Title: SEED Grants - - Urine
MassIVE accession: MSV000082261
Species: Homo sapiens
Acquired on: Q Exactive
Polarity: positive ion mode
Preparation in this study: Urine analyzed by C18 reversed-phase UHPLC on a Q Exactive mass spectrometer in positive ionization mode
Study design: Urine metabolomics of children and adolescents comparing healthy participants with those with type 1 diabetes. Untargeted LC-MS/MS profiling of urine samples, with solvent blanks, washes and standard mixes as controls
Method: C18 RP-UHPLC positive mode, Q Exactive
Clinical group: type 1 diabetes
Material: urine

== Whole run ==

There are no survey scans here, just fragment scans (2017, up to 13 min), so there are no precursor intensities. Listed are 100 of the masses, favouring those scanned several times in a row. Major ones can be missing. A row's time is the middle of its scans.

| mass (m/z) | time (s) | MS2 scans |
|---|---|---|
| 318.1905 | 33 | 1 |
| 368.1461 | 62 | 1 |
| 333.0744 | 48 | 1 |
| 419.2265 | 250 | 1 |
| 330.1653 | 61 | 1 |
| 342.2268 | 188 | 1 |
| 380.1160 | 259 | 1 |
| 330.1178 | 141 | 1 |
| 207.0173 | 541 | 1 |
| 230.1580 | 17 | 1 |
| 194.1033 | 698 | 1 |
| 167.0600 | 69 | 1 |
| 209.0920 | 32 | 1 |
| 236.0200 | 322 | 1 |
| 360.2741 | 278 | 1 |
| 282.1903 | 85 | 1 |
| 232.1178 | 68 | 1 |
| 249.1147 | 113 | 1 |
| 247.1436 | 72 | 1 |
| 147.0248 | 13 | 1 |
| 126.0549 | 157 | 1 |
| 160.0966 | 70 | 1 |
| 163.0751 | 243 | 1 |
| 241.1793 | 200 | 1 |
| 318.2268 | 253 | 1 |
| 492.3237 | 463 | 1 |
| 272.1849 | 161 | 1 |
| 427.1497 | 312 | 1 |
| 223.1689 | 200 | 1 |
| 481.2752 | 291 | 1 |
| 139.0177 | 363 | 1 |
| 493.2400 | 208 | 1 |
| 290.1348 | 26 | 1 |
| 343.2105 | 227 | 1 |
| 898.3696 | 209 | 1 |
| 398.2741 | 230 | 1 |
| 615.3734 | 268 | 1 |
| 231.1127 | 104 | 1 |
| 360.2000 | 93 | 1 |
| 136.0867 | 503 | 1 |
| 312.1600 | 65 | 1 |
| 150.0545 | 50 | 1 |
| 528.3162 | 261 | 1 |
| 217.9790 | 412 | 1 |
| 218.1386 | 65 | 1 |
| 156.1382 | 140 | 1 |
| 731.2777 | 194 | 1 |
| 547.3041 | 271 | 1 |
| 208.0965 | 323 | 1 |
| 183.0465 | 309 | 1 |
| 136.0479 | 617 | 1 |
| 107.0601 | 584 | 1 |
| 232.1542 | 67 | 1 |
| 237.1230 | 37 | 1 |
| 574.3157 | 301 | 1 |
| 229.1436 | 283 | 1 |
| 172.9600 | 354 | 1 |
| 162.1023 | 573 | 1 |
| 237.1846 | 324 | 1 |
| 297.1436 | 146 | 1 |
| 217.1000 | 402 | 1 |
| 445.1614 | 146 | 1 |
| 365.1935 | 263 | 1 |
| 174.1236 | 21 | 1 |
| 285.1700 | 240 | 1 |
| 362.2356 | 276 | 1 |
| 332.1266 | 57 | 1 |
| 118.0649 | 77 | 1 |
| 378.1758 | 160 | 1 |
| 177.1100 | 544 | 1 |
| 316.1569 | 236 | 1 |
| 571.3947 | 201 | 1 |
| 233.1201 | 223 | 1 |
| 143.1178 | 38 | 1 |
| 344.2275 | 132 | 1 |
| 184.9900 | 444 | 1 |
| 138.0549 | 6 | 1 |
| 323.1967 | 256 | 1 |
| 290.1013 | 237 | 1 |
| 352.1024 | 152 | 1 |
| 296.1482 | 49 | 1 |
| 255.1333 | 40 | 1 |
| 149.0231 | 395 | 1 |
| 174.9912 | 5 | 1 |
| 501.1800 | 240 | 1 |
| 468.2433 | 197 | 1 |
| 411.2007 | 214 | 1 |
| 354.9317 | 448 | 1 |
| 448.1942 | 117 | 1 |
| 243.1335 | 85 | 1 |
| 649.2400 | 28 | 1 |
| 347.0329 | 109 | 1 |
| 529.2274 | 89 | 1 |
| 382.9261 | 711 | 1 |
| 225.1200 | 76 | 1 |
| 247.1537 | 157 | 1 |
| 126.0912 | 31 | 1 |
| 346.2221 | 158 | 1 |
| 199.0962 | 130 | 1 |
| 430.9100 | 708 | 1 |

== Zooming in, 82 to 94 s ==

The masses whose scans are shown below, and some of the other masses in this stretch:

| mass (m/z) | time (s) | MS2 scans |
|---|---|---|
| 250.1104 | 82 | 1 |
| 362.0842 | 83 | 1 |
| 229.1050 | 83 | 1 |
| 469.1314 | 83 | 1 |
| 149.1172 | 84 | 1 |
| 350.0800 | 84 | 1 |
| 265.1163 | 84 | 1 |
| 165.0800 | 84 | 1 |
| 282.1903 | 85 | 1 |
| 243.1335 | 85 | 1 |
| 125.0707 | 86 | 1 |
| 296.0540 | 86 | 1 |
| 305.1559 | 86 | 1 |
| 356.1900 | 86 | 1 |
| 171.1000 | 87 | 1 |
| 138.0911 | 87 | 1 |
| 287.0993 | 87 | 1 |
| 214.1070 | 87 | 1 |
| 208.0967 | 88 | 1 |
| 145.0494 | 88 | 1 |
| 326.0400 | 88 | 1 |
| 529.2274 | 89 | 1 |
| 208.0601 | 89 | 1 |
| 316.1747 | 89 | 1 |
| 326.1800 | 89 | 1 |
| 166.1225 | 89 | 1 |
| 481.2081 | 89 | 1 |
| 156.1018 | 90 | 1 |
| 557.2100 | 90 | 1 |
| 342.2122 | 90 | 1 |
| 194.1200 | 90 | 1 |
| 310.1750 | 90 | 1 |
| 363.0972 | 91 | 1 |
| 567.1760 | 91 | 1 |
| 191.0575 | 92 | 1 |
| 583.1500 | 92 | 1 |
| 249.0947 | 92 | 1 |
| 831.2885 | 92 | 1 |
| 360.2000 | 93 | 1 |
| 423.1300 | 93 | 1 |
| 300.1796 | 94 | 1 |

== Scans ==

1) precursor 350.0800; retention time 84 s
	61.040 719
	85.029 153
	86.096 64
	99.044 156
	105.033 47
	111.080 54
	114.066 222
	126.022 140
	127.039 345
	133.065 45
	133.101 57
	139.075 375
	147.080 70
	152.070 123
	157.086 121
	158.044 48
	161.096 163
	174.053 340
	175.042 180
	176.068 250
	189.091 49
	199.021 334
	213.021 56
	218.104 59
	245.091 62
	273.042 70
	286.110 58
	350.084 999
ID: Formula candidates: C15H16N3O5S+, score 0.81. If right, neutral C15H15N3O5S, [M+H]+. Assuming C15H16N3O5S+: fragment formulas: 245.091 C13H13N2O3+, 213.021 C9H9O4S+, 199.021 C12H7OS+, 189.091 C12H13O2+, 175.042 C7H11O3S+, 161.096 C11H13O+, 158.044 C6H8NO4+, 152.070 C8H10NO2+, 147.080 C10H11O+, 139.075 C8H11O2+, 133.101 C10H13+, 133.065 C9H9O+, 127.039 C6H7O3+, 126.022 C2H8NO3S+, 114.066 C4H8N3O+, 111.080 C7H11O+, 105.033 C7H5O+, 99.044 C5H7O2+, 85.029 C4H5O2+. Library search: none.

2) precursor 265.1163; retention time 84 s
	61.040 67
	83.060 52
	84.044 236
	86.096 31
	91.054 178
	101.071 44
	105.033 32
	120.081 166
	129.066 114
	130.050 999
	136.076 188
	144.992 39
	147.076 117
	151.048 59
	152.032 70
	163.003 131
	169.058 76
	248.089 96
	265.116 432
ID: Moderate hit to Phenylacetylglutamine, C(=O)(O)C(CCC(N)=O)NC(=O)Cc1ccccc1; C13H16N2O4 as [M+H]+. The formula is firmer than the structure.
Assigned peaks: 83.060 C4H7N2+; 84.044 C4H6NO+; 91.054 C7H7+; 101.071 C4H9N2O+; 129.066 C5H9N2O2+; 130.050 C5H8NO3+; 136.076 C8H10NO+; 147.076 C5H11N2O3+; 265.116 C13H17N2O4+ (precursor)

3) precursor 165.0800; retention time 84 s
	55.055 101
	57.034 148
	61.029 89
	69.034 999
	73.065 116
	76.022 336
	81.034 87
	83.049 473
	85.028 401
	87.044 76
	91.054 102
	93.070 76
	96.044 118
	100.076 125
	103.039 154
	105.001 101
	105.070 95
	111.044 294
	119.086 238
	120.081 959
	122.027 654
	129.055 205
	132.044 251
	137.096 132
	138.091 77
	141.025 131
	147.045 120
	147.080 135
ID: By mass alone: 120.081 C8H10N+, 119.086 C9H11+, 111.044 C6H7O2+, 105.070 C8H9+, 100.076 C5H10NO+, 96.044 C5H6NO+, 93.070 C7H9+, 91.054 C7H7+, 73.065 C4H9O+, 57.034 C3H5O+, 55.055 C4H7+. Commonly read as 120.081 (phenylalanine immonium), though other structures fit. No formula scored well. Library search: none.

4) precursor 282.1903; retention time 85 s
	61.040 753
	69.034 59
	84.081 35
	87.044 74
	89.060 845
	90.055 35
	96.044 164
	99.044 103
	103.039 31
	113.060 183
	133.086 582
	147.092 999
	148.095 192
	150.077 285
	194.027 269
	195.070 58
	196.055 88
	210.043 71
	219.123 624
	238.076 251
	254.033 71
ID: Tentative composition C12H28NO6+. Another ion of the same compound would help confirm this.

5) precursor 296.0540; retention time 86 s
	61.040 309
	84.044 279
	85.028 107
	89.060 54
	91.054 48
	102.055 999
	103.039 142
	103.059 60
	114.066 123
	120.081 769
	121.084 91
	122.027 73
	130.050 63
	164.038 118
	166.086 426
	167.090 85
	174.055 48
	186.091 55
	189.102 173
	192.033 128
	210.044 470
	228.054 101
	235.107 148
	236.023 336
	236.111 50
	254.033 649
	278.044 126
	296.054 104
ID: Reads as metal adduct ion. Estimated probability 0.50.

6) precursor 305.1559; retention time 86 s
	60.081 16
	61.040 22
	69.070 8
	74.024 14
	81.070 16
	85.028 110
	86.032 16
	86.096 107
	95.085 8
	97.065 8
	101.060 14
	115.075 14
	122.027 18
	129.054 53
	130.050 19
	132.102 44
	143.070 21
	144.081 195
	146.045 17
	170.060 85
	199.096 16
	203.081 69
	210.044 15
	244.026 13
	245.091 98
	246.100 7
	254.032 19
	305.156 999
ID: By mass alone: 86.096 C5H12N+, 85.028 C4H5O2+, 81.070 C6H9+, 74.024 C2H4NO2+, 60.081 C3H10N+. Commonly read as 86.096 (leucine or isoleucine immonium), 85.028 (the acylcarnitine marker), though other structures fit. No formula scored well. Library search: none.

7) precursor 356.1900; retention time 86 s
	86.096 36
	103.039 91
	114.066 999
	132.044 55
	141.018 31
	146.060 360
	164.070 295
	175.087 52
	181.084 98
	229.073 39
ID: Tentative composition C14H30NO9+. A better scan would help confirm this.

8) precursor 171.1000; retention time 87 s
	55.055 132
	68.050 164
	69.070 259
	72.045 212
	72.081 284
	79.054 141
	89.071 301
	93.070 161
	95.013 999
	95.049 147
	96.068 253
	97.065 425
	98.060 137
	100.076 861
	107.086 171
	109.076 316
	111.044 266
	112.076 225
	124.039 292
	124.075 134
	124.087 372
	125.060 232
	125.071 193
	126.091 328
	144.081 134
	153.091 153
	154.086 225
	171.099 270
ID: Mass differences fit H2O to 153.091, C2H6O to 125.060, C2H5NO2 to 96.068. By mass alone: 124.087 C6H10N3+, 111.044 C6H7O2+, 109.076 C6H9N2+, 107.086 C8H11+, 97.065 C6H9O+, 95.049 C6H7O+, 93.070 C7H9+, 79.054 C6H7+, 69.070 C5H9+, 55.055 C4H7+. No formula scored well. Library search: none.

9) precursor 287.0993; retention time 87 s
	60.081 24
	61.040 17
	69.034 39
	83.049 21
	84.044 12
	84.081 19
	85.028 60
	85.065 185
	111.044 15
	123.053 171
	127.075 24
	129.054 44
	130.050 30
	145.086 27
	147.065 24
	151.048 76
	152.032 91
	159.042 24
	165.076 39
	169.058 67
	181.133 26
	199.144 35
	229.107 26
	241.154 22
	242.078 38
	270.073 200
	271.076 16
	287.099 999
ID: Elutes with scan 2, and together they fit one molecule, C13H16N2O4, as [M+H]+ there and [M+Na]+ here. Tentatively Phenylacetylglutamine, NC(=O)CCC(NC(=O)Cc1ccccc1)C(=O)O (C13H16N2O4, [M+Na]+). Estimated probability 0.64.
Assigned peaks: 60.081 C3H10N+; 69.034 C4H5O+; 83.049 C5H7O+; 84.044 C4H6NO+; 84.081 C5H10N+; 85.028 C4H5O2+; 85.065 C5H9O+; 111.044 C6H7O2+; 123.053 C4H8N2NaO+; 127.075 C7H11O2+; 129.054 C6H9O3+; 130.050 C5H8NO3+; 145.086 C7H13O3+; 147.065 C6H11O4+; 151.048 C5H8N2NaO2+; 152.032 C5H7NNaO3+; 159.042 C8H8NaO2+; 169.058 C5H10N2NaO3+; 229.107 C12H16NNaO2+•; 242.078 C12H13NNaO3+ (CH3NO lost); 270.073 C13H13NNaO4+ (NH3 lost); 287.099 C13H16N2NaO4+ (precursor)
Chance of each structure for C13H16N2O4 [M+Na]+: Phenylacetylglutamine, NC(=O)CCC(NC(=O)Cc1ccccc1)C(=O)O: 0.64; none of these: 0.36

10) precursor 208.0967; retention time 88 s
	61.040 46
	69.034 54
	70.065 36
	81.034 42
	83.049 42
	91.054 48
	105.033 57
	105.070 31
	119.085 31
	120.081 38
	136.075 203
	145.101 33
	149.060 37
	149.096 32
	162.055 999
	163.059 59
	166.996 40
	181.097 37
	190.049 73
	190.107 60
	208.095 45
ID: C11H14NO3+; most likely C11H13NO3 as [M+H]+. No structure assigned. Estimated probability 0.85.
Assigned peaks: 69.034 C4H5O+; 81.034 C5H5O+; 83.049 C5H7O+; 91.054 C7H7+; 105.033 C7H5O+; 136.075 C8H10NO+ (C3H4O2 lost); 162.055 C9H8NO2+ (C2H6O lost); 208.095 C11H14NO3+ (precursor)
Chance of each structure for C11H13NO3 [M+H]+: N-acetylphenylalanine, CC(=O)NC(Cc1ccccc1)C(=O)O: 0.46; none of these: 0.54

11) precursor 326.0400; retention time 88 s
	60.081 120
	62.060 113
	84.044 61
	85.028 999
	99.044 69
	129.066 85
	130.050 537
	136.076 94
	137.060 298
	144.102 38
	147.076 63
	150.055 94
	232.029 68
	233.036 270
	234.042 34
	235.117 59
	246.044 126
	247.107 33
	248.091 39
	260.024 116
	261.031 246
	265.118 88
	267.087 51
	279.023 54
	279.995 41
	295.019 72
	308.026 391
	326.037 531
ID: By mass alone: 147.076 C5H11N2O3+, 130.050 C5H8NO3+, 129.066 C5H9N2O2+, 85.028 C4H5O2+, 84.044 C4H6NO+, 62.060 C2H8NO+, 60.081 C3H10N+. Commonly read as 85.028 (the acylcarnitine marker), though other structures fit. No formula scored well. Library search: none.

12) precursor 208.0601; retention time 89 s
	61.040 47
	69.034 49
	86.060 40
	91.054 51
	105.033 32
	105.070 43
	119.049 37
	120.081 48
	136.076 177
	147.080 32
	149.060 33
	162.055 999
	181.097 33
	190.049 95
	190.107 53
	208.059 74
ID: C10H10NO4+; most likely C10H9NO4 as [M+H]+. No structure assigned. A better scan would help confirm this. Estimated probability 0.75.
Assigned peaks: 69.034 C4H5O+; 91.054 C7H7+; 105.070 C8H9+; 120.081 C8H10N+ (C2O4 lost); 136.076 C8H10NO+ (C2O3 lost); 162.055 C9H8NO2+ (CH2O2 lost); 190.049 C10H8NO3+ (H2O lost); 208.059 C10H10NO4+ (precursor)

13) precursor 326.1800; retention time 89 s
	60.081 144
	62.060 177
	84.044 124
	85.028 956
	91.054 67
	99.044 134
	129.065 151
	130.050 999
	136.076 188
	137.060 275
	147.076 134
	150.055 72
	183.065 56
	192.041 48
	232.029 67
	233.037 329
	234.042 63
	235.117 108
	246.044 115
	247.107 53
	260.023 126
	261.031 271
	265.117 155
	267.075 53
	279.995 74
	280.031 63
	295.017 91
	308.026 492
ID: Mass differences fit C3H9NO2 to 235.117. By mass alone: 147.076 C5H11N2O3+, 136.076 C8H10NO+, 130.050 C5H8NO3+, 129.065 C5H9N2O2+, 91.054 C7H7+, 85.028 C4H5O2+, 84.044 C4H6NO+, 62.060 C2H8NO+, 60.081 C3H10N+. Commonly read as 136.076 (tyrosine immonium), 85.028 (the acylcarnitine marker), though other structures fit. No formula scored well. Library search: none.

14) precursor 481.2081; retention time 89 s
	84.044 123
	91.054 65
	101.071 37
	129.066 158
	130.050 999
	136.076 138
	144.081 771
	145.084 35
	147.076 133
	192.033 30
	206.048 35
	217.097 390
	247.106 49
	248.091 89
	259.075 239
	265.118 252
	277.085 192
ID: By mass alone: 147.076 C5H11N2O3+, 144.081 C10H10N+, 130.050 C5H8NO3+, 129.066 C5H9N2O2+, 91.054 C7H7+, 84.044 C4H6NO+. No formula scored well. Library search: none.

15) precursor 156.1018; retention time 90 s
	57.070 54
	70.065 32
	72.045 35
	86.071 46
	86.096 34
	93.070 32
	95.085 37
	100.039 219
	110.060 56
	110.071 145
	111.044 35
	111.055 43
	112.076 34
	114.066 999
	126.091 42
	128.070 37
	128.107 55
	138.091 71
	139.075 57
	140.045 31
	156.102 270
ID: Composition C8H14NO2+; not identified further.

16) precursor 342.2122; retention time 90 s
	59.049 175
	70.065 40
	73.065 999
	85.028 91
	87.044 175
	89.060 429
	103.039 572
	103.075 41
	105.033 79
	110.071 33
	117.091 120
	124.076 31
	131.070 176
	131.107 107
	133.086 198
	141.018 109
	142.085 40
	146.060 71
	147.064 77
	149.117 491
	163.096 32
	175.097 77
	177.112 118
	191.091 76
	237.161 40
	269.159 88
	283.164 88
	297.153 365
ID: C14H32NO8+; most likely C14H28O8 as [M+NH4]+. No structure assigned. A better scan would help confirm this. Estimated probability 0.82.
Assigned peaks: 59.049 C3H7O+; 73.065 C4H9O+; 85.028 C4H5O2+; 87.044 C4H7O2+; 89.060 C4H9O2+; 103.039 C4H7O3+; 103.075 C5H11O2+; 105.033 C7H5O+; 117.091 C6H13O2+; 131.070 C6H11O3+; 131.107 C7H15O2+; 133.086 C6H13O3+; 141.018 C6H5O4+; 147.064 C6H11O4+; 149.117 C7H17O3+; 175.097 C8H15O4+; 177.112 C8H17O4+; 269.159 C11H25O7+ (C3H7NO lost); 297.153 C12H25O8+ (C2H7N lost)
Chance of each structure for C14H28O8 [M+NH4]+: CCOC(=O)COCCOCCOCCOCCOCCO: 0.34; none of these: 0.66

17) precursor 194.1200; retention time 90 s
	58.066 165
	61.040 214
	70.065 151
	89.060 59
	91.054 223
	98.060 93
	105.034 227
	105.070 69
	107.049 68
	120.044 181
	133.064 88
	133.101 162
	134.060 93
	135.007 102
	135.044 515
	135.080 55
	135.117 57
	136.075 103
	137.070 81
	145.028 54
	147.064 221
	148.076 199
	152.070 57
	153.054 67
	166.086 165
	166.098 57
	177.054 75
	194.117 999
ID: By mass alone: 89.060 C4H9O2+, 58.066 C3H8N+. No formula scored well. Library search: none.

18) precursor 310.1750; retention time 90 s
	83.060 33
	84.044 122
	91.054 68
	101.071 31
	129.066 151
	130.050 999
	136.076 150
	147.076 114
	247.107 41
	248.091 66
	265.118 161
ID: Tentative composition C15H24N3O4+. Estimated probability 0.89.
Assigned peaks: 84.044 C4H6NO+; 91.054 C7H7+; 129.066 C5H9N2O2+; 130.050 C5H8NO3+; 136.076 C8H10NO+; 147.076 C5H11N2O3+; 247.107 C13H15N2O3+; 265.118 C13H17N2O4+ (C2H7N lost)

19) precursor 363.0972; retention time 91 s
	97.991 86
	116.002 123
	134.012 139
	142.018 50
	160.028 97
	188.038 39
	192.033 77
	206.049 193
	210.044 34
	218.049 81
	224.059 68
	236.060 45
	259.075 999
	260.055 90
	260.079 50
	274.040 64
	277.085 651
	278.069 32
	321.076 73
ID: Probably not a sample metabolite as such: calcium adduct ion, CaC14H19N4O5+. Estimated probability 0.53.

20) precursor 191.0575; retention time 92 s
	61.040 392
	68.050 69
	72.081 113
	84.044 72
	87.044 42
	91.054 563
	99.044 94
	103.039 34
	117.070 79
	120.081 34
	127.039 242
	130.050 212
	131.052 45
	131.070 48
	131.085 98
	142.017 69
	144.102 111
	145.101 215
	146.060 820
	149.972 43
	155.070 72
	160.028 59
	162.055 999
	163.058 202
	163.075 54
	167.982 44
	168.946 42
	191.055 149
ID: By mass alone: 117.070 C9H9+, 99.044 C5H7O2+, 84.044 C4H6NO+, 72.081 C4H10N+, 68.050 C4H6N+. No formula scored well. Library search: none.

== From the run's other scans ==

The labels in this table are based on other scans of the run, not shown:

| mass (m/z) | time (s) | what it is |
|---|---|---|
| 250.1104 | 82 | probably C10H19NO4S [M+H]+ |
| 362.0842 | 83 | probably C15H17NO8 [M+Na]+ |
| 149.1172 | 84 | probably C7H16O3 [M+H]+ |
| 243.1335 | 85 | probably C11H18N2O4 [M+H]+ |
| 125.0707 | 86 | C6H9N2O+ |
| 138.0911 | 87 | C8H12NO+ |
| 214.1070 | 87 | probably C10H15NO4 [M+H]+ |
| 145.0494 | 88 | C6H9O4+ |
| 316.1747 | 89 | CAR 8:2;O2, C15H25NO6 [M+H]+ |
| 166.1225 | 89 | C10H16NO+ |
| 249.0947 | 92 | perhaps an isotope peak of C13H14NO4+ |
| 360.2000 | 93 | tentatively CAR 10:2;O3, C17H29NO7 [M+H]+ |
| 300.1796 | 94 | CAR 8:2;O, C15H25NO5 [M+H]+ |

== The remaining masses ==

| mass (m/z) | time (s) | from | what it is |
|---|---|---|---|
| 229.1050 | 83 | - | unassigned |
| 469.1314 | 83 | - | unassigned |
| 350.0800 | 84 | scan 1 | unassigned |
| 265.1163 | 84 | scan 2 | tentatively Phenylacetylglutamine or an isomer, C13H16N2O4 [M+H]+ |
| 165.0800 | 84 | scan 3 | unassigned |
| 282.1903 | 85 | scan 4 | tentatively C12H28NO6+ |
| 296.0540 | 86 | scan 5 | probably a metal adduct ion |
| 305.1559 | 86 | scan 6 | unassigned |
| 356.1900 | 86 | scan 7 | tentatively C14H30NO9+ |
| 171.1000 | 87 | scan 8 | unassigned |
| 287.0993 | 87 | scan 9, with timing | probably [M+Na]+ of the molecule that gives 265.1163 (tentatively Phenylacetylglutamine or an isomer) |
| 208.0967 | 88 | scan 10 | probably C11H13NO3 [M+H]+ |
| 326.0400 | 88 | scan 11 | unassigned |
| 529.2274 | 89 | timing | probably [2M+H]+ of the molecule that gives 265.1163 (tentatively Phenylacetylglutamine or an isomer) |
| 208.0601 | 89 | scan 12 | probably C10H9NO4 [M+H]+ |
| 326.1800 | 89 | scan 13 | unassigned |
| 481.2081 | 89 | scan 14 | unassigned |
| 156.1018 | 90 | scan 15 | probably C8H14NO2+ |
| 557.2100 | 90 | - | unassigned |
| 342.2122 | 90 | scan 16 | probably C14H28O8 [M+NH4]+ |
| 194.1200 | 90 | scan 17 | unassigned |
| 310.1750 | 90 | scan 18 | tentatively C15H24N3O4+ |
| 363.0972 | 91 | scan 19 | probably a calcium adduct ion |
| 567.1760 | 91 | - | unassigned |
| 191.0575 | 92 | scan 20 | unassigned |
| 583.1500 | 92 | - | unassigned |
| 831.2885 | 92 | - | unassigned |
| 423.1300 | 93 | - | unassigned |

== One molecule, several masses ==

- At 84 s, 3 masses probably come from one molecule, tentatively Phenylacetylglutamine or an isomer (C13H16N2O4): 265.1163 [M+H]+, 287.0993 [M+Na]+ and 529.2274 [2M+H]+.